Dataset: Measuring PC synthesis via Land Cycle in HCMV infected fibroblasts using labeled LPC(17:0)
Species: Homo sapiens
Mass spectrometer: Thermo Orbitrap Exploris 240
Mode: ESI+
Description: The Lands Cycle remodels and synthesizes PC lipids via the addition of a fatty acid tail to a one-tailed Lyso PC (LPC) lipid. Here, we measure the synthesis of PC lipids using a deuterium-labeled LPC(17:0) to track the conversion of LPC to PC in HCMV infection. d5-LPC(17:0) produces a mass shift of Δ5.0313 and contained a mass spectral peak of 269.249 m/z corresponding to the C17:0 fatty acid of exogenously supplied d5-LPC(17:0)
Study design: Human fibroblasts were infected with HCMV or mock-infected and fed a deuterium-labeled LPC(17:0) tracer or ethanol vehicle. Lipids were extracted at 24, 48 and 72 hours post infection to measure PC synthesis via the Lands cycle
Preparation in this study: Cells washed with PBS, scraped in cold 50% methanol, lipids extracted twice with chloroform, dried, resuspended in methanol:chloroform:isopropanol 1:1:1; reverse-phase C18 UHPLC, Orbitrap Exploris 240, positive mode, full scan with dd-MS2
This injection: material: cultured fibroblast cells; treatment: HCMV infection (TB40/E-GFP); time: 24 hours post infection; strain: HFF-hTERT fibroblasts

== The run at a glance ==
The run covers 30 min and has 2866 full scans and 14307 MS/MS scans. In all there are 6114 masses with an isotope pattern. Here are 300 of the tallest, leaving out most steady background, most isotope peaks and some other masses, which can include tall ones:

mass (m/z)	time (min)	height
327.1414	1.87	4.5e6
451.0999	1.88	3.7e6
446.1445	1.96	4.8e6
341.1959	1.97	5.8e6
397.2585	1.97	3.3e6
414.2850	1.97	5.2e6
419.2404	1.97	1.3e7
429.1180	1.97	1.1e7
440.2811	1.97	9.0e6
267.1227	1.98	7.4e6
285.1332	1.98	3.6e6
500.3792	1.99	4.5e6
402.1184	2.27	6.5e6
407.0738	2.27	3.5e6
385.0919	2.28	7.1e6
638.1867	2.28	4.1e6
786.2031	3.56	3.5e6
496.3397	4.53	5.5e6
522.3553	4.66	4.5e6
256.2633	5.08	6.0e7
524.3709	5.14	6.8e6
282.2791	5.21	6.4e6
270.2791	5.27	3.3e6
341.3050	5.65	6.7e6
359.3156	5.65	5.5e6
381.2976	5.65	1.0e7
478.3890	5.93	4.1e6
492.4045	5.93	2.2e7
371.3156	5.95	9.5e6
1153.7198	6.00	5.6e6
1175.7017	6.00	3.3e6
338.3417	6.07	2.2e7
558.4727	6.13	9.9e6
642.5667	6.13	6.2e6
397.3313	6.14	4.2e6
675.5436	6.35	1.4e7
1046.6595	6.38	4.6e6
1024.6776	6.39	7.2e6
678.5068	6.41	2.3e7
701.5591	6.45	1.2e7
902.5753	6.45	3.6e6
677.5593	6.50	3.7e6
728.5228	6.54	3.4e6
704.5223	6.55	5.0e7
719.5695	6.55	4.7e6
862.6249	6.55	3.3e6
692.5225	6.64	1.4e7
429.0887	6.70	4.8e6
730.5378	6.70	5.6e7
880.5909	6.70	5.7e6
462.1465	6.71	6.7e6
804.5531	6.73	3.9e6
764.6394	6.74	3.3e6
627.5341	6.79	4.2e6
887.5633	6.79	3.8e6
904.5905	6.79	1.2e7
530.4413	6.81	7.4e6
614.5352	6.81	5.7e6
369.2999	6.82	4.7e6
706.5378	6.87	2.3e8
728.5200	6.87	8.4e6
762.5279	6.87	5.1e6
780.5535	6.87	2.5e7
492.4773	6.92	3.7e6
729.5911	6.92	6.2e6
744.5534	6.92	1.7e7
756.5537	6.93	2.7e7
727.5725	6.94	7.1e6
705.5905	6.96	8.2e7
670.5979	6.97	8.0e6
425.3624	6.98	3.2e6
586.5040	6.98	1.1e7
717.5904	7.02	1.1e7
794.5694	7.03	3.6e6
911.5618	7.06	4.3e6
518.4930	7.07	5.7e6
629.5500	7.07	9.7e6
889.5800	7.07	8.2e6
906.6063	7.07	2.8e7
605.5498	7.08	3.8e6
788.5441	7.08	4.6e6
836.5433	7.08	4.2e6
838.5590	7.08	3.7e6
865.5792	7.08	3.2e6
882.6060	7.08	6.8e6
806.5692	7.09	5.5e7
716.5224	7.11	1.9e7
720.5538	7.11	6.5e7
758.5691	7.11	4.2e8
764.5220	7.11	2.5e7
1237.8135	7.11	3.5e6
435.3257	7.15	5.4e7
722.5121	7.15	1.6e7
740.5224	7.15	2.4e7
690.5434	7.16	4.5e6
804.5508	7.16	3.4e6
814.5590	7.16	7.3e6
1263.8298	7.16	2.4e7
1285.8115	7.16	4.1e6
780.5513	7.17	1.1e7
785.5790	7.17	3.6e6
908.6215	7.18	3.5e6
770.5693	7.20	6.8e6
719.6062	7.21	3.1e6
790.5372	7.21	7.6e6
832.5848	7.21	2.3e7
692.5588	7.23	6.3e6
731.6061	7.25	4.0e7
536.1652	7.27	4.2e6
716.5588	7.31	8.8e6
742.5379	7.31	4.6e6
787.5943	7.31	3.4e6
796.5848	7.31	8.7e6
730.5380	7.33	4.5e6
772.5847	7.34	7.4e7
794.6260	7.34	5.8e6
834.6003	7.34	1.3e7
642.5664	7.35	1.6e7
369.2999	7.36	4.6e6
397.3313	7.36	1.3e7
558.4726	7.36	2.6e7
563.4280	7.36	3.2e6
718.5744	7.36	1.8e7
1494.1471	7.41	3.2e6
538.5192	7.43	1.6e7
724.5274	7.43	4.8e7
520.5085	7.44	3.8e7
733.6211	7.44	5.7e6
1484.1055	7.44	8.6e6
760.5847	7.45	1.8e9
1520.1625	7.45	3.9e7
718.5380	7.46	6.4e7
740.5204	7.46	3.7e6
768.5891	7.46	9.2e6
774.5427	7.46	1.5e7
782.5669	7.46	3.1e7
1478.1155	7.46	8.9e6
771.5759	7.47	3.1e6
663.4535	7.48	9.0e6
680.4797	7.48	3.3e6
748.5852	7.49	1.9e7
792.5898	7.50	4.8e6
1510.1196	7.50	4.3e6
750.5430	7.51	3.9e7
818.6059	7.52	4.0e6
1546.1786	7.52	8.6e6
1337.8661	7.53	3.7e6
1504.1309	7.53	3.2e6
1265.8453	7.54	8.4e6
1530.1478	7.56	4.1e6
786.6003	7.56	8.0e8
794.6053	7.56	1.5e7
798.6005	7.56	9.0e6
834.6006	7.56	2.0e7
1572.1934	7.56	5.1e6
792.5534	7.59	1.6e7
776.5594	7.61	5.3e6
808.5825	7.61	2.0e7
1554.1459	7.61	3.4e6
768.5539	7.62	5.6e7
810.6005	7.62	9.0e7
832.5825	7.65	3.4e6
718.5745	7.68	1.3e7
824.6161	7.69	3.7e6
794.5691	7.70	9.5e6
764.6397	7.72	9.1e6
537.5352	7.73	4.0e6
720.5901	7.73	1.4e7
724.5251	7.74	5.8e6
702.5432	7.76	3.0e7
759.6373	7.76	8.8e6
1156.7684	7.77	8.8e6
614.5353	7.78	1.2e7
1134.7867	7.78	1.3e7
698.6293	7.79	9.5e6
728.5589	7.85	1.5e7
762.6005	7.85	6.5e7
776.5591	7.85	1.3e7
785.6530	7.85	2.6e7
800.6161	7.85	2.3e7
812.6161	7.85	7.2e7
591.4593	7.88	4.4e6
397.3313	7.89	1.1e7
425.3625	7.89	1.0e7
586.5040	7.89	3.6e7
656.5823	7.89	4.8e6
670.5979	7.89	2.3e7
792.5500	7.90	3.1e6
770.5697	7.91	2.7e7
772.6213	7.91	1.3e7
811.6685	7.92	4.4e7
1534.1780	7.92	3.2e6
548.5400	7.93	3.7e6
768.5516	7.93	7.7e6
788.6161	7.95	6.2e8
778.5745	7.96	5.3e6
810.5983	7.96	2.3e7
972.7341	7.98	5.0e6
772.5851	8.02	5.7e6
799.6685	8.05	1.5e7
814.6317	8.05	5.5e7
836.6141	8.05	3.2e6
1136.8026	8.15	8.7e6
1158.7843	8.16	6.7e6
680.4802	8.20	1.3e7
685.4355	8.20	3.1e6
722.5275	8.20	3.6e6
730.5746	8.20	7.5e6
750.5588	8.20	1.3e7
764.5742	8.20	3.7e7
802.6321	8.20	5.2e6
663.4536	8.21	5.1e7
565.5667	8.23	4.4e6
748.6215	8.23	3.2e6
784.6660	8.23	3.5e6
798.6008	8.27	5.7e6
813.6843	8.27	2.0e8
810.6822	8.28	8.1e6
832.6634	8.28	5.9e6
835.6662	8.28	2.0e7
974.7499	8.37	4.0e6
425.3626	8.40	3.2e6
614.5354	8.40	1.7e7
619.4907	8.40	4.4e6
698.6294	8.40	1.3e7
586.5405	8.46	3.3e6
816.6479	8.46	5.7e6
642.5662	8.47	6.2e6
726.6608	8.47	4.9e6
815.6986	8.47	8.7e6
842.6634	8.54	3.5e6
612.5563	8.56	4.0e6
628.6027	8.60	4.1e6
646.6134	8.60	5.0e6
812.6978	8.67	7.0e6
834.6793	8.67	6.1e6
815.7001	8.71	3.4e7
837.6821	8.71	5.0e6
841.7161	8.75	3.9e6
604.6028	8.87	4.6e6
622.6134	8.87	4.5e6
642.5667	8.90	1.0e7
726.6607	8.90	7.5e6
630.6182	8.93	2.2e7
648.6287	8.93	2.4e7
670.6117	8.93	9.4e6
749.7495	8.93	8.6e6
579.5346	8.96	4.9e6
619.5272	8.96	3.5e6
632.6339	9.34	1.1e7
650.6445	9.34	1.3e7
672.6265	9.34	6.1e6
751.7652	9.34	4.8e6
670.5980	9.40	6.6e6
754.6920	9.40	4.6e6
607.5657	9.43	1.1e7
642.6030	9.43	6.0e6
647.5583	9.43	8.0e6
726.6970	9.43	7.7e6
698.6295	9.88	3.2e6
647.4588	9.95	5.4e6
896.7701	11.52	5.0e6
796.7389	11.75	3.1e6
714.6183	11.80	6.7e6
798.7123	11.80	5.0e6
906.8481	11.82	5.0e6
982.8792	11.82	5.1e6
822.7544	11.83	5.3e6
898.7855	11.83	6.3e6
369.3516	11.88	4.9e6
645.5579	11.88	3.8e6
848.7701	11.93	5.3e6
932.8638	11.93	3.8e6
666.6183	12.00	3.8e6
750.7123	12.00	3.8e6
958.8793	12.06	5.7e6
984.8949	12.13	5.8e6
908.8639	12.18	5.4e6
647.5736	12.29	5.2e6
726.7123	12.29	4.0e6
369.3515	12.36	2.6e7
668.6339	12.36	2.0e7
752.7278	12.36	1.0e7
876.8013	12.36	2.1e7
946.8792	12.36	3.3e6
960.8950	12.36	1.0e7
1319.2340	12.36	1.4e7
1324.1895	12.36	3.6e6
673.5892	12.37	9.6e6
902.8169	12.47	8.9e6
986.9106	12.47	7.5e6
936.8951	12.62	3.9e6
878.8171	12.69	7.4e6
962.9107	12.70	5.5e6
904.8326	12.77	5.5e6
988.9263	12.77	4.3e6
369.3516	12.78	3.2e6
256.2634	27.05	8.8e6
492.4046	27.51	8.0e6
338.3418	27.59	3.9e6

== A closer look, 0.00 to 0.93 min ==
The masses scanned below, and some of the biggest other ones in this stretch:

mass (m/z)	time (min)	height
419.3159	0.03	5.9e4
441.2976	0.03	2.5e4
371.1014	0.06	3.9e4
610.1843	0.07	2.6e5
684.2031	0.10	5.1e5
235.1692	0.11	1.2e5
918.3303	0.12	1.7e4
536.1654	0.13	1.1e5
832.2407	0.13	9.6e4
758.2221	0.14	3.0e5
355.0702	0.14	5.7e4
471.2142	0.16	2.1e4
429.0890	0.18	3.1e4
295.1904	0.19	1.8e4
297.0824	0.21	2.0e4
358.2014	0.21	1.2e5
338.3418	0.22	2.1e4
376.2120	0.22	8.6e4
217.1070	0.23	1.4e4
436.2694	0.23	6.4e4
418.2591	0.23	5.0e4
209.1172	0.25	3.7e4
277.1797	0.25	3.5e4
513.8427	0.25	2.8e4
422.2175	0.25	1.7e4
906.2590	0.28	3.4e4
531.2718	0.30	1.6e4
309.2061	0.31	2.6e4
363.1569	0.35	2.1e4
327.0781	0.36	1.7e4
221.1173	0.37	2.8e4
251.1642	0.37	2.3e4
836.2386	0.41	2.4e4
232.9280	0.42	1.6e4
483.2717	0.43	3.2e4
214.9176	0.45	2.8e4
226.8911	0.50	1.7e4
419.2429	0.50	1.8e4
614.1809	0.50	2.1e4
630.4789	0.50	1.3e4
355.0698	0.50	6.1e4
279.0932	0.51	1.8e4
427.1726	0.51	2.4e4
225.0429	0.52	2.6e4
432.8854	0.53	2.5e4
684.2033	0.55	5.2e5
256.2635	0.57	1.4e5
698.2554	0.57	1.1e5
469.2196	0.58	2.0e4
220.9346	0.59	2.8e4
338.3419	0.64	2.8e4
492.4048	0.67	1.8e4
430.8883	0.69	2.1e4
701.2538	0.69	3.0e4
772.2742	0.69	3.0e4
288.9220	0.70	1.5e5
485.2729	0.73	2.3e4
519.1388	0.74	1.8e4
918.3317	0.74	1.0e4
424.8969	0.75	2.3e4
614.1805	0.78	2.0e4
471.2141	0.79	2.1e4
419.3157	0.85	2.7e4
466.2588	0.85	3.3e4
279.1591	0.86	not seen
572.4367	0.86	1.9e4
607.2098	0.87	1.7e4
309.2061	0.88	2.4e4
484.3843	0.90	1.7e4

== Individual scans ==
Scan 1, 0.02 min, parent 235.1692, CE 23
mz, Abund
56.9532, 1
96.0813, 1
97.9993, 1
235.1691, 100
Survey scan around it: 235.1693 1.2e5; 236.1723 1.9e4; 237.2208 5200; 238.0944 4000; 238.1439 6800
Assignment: Best ion formula, uncertain: C15H23O2+.

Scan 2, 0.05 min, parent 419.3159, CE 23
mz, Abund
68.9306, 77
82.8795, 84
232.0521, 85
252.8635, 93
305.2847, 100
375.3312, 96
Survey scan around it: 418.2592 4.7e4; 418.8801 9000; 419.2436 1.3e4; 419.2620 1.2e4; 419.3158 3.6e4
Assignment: [M+H]+ of C26H42O4; best candidate, uncertain: Maxacalcitol, C=C1C(=CC=C2CCCC3(C)C2CCC3C(C)OCCC(C)(C)O)CC(O)CC1O. Much of the strong signal is not assigned to this ion.

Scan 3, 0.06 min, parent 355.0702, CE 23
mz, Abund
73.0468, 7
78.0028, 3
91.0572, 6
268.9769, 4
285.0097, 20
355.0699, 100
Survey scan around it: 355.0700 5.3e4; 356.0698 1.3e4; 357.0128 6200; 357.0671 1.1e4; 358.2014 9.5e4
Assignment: Reads as siloxane background ion. Confidence 0.95.

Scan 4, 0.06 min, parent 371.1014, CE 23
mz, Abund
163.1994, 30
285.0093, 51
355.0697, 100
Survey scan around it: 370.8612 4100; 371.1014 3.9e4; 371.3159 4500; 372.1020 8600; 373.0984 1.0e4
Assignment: Reads as siloxane background ion. A better scan would help confirm this. Confidence 0.93.

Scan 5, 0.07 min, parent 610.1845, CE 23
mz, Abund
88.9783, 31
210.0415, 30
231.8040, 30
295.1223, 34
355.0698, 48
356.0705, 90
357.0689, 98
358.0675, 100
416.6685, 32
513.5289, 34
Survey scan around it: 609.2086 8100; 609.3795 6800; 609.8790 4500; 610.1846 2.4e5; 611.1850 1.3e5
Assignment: Reads as siloxane background ion. A better scan would help confirm this. Confidence 0.93.

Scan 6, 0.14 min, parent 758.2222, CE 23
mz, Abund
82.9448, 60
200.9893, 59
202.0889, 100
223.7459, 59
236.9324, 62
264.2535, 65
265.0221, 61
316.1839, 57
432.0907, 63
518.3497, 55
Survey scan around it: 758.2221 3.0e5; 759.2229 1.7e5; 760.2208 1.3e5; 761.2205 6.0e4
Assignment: Reads as siloxane background ion. A better scan would help confirm this. Confidence 0.93.

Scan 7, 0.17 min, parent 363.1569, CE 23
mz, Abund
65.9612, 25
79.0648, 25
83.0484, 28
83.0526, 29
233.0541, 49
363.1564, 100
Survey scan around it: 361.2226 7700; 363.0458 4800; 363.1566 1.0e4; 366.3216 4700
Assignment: Best ion formula, uncertain: C21H24NaO4+. Another ion of the same compound would help confirm this. Much of the strong signal is not assigned to this ion.

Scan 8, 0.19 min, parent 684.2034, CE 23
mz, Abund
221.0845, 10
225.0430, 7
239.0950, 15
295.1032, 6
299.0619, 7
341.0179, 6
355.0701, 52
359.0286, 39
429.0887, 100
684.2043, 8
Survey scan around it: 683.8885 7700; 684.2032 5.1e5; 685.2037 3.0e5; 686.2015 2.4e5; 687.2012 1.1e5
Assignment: Reads as siloxane background ion. Confidence 0.95.

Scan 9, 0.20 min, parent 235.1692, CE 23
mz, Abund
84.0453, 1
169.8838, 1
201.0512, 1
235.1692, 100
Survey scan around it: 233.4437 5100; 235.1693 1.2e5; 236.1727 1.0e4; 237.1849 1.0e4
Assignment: The ion is C15H23O2+. A better scan would help confirm this.

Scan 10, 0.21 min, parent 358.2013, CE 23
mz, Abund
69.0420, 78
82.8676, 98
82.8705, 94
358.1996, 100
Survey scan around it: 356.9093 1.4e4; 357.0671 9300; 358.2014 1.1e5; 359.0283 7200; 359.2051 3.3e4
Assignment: Best ion formula, uncertain: C21H28NO4+. A better scan would help confirm this.

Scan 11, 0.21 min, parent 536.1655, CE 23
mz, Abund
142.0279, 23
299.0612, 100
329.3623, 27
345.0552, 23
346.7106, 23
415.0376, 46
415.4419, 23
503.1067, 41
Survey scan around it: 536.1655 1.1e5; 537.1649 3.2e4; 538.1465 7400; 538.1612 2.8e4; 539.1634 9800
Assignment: Reads as siloxane background ion. A better scan would help confirm this. Confidence 0.93.

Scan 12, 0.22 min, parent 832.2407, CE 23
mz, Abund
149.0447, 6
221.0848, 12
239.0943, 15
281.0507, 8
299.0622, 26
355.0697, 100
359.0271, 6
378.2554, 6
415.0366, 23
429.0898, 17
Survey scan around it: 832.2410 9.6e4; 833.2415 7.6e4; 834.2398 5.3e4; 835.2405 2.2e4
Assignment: Reads as siloxane background ion. Confidence 0.95.

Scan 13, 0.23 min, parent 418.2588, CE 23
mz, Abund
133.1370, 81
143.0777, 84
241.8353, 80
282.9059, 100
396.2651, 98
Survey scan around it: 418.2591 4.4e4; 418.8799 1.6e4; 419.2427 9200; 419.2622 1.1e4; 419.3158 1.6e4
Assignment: Best ion formula, uncertain: C24H36NO5+. Much of the strong signal is not assigned to this ion.

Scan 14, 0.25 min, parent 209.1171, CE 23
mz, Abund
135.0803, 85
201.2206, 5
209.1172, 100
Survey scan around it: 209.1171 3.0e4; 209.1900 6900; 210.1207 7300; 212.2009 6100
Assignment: The ion is C12H17O3+. A better scan would help confirm this. Confidence 0.96.
Annotated peaks:
- 135.0803 = C9H11O+
- 209.1172 = precursor

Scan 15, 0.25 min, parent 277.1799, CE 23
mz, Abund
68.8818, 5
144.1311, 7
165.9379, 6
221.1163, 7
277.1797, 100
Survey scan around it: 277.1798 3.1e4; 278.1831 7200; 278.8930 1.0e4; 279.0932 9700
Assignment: Best ion formula, uncertain: C17H25O3+.

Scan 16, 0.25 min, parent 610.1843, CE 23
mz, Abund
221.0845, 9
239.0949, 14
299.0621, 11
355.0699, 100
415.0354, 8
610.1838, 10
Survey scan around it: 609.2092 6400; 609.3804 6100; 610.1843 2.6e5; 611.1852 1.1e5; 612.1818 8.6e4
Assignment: Reads as siloxane background ion. Confidence 0.95.

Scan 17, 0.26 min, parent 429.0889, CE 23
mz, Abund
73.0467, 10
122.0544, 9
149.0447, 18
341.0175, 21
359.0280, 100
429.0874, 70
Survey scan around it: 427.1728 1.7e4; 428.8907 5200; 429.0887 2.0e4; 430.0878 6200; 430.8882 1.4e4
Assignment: Reads as siloxane background ion. Confidence 0.95.

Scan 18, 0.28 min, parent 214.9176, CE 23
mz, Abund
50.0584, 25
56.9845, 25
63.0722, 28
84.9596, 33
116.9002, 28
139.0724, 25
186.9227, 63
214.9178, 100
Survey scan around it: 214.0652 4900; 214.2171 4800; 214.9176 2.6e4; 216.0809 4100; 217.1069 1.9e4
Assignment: Reads as inorganic or metal-containing ion. Confidence 0.65.

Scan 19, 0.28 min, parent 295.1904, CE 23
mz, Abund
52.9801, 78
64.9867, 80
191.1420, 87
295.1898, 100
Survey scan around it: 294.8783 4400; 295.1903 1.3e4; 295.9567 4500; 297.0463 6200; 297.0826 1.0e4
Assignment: Best ion formula, uncertain: C17H27O4+. Another ion of the same compound would help confirm this.

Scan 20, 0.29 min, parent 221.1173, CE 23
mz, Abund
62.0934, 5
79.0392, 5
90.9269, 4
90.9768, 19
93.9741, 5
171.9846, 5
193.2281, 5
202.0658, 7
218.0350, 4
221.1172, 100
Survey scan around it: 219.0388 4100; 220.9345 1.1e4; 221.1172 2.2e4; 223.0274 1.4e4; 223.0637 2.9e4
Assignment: Best ion formula, uncertain: C13H17O3+. May be an in-source fragment.

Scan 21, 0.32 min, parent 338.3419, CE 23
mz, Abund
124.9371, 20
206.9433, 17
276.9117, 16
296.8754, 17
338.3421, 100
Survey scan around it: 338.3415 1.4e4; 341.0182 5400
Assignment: The ion is C22H44NO+. A better scan would help confirm this.

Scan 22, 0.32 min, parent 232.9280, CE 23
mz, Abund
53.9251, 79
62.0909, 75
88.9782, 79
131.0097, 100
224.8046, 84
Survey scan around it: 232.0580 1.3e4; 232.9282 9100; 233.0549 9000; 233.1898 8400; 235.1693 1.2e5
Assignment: Best ion formula, uncertain: C5H3ClNaO5S+. Another ion of the same compound would help confirm this. The spectrum may be mixed.

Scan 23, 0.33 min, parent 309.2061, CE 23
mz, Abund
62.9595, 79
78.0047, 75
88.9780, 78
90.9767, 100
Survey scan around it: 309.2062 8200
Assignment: Best ion formula, uncertain: C18H29O4+. Much of the strong signal is not assigned to this ion.

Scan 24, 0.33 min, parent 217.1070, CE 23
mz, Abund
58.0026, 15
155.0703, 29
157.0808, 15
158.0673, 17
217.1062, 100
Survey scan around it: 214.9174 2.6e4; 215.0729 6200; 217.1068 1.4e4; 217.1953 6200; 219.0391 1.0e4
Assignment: Best ion formula, uncertain: C10H17O5+.

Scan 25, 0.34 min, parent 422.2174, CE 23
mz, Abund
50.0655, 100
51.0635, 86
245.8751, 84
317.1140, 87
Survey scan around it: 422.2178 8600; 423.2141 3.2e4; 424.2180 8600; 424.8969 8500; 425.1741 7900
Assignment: Best ion formula, uncertain: C22H32NO7+. A better scan would help confirm this. Much of the strong signal is not assigned to this ion.

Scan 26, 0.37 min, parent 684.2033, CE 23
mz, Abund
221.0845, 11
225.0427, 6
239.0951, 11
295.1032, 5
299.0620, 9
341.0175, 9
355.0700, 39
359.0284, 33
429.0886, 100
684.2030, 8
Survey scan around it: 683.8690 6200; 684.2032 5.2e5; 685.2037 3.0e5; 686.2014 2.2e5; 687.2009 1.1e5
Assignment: Reads as siloxane background ion. Confidence 0.95.

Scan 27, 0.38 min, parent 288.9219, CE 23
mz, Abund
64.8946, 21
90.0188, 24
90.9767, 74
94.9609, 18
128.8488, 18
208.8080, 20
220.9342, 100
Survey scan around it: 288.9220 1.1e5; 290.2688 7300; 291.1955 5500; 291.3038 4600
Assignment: Reads as inorganic or metal-containing ion. Confidence 0.65.

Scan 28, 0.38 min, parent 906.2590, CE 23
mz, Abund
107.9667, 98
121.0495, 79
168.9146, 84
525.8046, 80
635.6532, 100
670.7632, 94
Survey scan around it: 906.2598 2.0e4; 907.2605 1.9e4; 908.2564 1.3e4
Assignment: Reads as siloxane background ion. A better scan would help confirm this. Confidence 0.93.

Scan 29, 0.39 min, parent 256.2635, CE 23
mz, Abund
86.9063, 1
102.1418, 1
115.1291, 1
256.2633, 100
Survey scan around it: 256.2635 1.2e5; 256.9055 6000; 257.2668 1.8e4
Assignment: Best ion formula, uncertain: C16H34NO+.

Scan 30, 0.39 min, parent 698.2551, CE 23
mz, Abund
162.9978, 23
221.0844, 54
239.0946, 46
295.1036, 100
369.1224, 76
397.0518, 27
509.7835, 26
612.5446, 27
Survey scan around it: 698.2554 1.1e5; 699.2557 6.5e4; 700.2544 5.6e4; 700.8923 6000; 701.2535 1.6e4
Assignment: Reads as siloxane background ion. A better scan would help confirm this. Confidence 0.93.

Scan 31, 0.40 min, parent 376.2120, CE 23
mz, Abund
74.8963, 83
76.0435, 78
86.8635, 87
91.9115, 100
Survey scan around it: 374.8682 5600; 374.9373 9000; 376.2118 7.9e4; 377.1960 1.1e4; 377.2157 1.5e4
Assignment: Best ion formula, uncertain: C21H30NO5+. Another ion of the same compound would help confirm this. Much of the strong signal is not assigned to this ion.

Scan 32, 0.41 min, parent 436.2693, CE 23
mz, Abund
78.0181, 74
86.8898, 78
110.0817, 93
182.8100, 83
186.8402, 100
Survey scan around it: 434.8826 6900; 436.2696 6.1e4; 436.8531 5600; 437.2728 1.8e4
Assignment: Best ion formula, uncertain: C24H38NO6+. Much of the strong signal is not assigned to this ion.

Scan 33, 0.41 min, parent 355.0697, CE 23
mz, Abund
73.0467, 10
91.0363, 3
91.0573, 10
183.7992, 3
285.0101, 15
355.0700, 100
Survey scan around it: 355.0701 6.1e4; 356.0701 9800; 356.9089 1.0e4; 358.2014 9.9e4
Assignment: Reads as siloxane background ion. A better scan would help confirm this. Confidence 0.93.

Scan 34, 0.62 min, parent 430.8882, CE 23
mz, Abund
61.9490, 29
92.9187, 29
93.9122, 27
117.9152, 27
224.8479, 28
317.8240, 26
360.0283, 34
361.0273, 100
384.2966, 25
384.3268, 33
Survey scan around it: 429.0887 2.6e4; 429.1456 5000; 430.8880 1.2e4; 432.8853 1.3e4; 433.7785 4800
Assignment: Reads as inorganic or metal-containing ion. Confidence 0.65.

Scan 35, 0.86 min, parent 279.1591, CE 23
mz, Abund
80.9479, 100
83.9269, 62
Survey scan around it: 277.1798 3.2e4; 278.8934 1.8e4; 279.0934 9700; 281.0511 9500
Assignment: Best ion formula, uncertain: C16H23O4+. A better scan would help confirm this.

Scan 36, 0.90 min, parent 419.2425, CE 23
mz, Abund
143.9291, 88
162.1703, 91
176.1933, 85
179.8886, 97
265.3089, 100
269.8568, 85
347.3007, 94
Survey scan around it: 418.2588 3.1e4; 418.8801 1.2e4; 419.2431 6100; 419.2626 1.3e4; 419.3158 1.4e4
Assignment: Best ion formula, uncertain: C24H35O6+. Another ion of the same compound would help confirm this. Much of the strong signal is not assigned to this ion. The spectrum may be mixed.

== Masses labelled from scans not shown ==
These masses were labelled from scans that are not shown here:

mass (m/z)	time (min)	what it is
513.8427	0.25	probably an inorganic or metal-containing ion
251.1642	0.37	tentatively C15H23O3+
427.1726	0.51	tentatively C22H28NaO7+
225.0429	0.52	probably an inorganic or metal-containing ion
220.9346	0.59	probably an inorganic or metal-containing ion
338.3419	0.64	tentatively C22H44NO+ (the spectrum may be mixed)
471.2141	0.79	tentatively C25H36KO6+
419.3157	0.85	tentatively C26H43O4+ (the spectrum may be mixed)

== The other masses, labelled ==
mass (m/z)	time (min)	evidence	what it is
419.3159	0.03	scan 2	tentatively Maxacalcitol, C26H42O4 [M+H]+ (the spectrum may be mixed)
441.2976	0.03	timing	probably [M+Na]+ of the molecule that gives 419.3159 (tentatively Maxacalcitol)
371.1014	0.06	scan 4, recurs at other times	probably a siloxane background ion (perhaps background, or a peak's tail)
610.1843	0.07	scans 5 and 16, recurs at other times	probably a siloxane background ion (perhaps background, or a peak's tail)
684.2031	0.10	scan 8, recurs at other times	probably a siloxane background ion (perhaps background, or a peak's tail)
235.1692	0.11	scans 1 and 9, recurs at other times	tentatively C15H23O2+ (perhaps background, or a peak's tail)
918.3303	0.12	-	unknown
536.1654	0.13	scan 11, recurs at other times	probably a siloxane background ion (perhaps background, or a peak's tail)
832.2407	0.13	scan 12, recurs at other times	probably a siloxane background ion (perhaps background, or a peak's tail)
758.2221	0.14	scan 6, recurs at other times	probably a siloxane background ion (perhaps background, or a peak's tail)
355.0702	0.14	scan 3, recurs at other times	probably a siloxane background ion (perhaps background, or a peak's tail)
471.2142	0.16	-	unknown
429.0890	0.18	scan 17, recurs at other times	probably a siloxane background ion (perhaps background, or a peak's tail)
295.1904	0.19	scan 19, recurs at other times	tentatively C17H27O4+ (perhaps background, or a peak's tail)
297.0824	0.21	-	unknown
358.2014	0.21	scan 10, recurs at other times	tentatively C21H28NO4+ (perhaps background, or a peak's tail)
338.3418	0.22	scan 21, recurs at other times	probably C22H44NO+ (perhaps background, or a peak's tail)
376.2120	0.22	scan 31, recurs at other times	tentatively C21H30NO5+ (the spectrum may be mixed) (perhaps background, or a peak's tail)
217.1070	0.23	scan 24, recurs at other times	tentatively C10H17O5+ (perhaps background, or a peak's tail)
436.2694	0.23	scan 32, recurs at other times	tentatively C24H38NO6+ (the spectrum may be mixed) (perhaps background, or a peak's tail)
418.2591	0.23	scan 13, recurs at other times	tentatively C24H36NO5+ (the spectrum may be mixed) (perhaps background, or a peak's tail)
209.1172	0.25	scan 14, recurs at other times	probably C12H17O3+ (perhaps background, or a peak's tail)
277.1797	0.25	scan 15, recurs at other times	tentatively C17H25O3+ (perhaps background, or a peak's tail)
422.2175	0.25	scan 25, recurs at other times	tentatively C22H32NO7+ (the spectrum may be mixed) (perhaps background, or a peak's tail)
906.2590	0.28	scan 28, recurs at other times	probably a siloxane background ion (perhaps background, or a peak's tail)
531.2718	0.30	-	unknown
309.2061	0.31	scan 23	tentatively C18H29O4+ (the spectrum may be mixed)
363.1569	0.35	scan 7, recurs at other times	tentatively C21H24NaO4+ (the spectrum may be mixed) (perhaps background, or a peak's tail)
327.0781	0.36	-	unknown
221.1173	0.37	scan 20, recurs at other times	tentatively C13H17O3+ (perhaps background, or a peak's tail)
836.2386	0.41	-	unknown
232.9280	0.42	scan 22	tentatively C5H3ClNaO5S+ (the spectrum may be mixed)
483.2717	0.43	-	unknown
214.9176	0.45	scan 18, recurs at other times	probably an inorganic or metal-containing ion (perhaps background, or a peak's tail)
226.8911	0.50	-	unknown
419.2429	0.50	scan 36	tentatively C24H35O6+ (the spectrum may be mixed)
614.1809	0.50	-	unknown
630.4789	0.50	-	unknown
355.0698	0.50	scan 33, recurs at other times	probably a siloxane background ion (perhaps background, or a peak's tail)
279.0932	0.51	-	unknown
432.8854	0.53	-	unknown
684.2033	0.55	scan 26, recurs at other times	probably a siloxane background ion (perhaps background, or a peak's tail)
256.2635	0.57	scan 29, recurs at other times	tentatively C16H34NO+ (perhaps background, or a peak's tail)
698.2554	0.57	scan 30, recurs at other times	probably a siloxane background ion (perhaps background, or a peak's tail)
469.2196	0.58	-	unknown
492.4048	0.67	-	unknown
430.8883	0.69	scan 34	probably an inorganic or metal-containing ion
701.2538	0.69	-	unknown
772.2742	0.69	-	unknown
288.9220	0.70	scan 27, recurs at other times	probably an inorganic or metal-containing ion (perhaps background, or a peak's tail)
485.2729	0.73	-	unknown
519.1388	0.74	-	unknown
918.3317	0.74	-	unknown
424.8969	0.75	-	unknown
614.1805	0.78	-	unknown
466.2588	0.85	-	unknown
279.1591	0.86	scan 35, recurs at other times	tentatively C16H23O4+ (not in the survey scan, so doubtful) (perhaps background, or a peak's tail)
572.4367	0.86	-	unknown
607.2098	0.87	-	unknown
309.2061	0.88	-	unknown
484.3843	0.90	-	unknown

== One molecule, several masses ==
- At 0.03 min, 2 masses probably come from one molecule, tentatively Maxacalcitol (C26H42O4): 419.3159 [M+H]+ and 441.2976 [M+Na]+.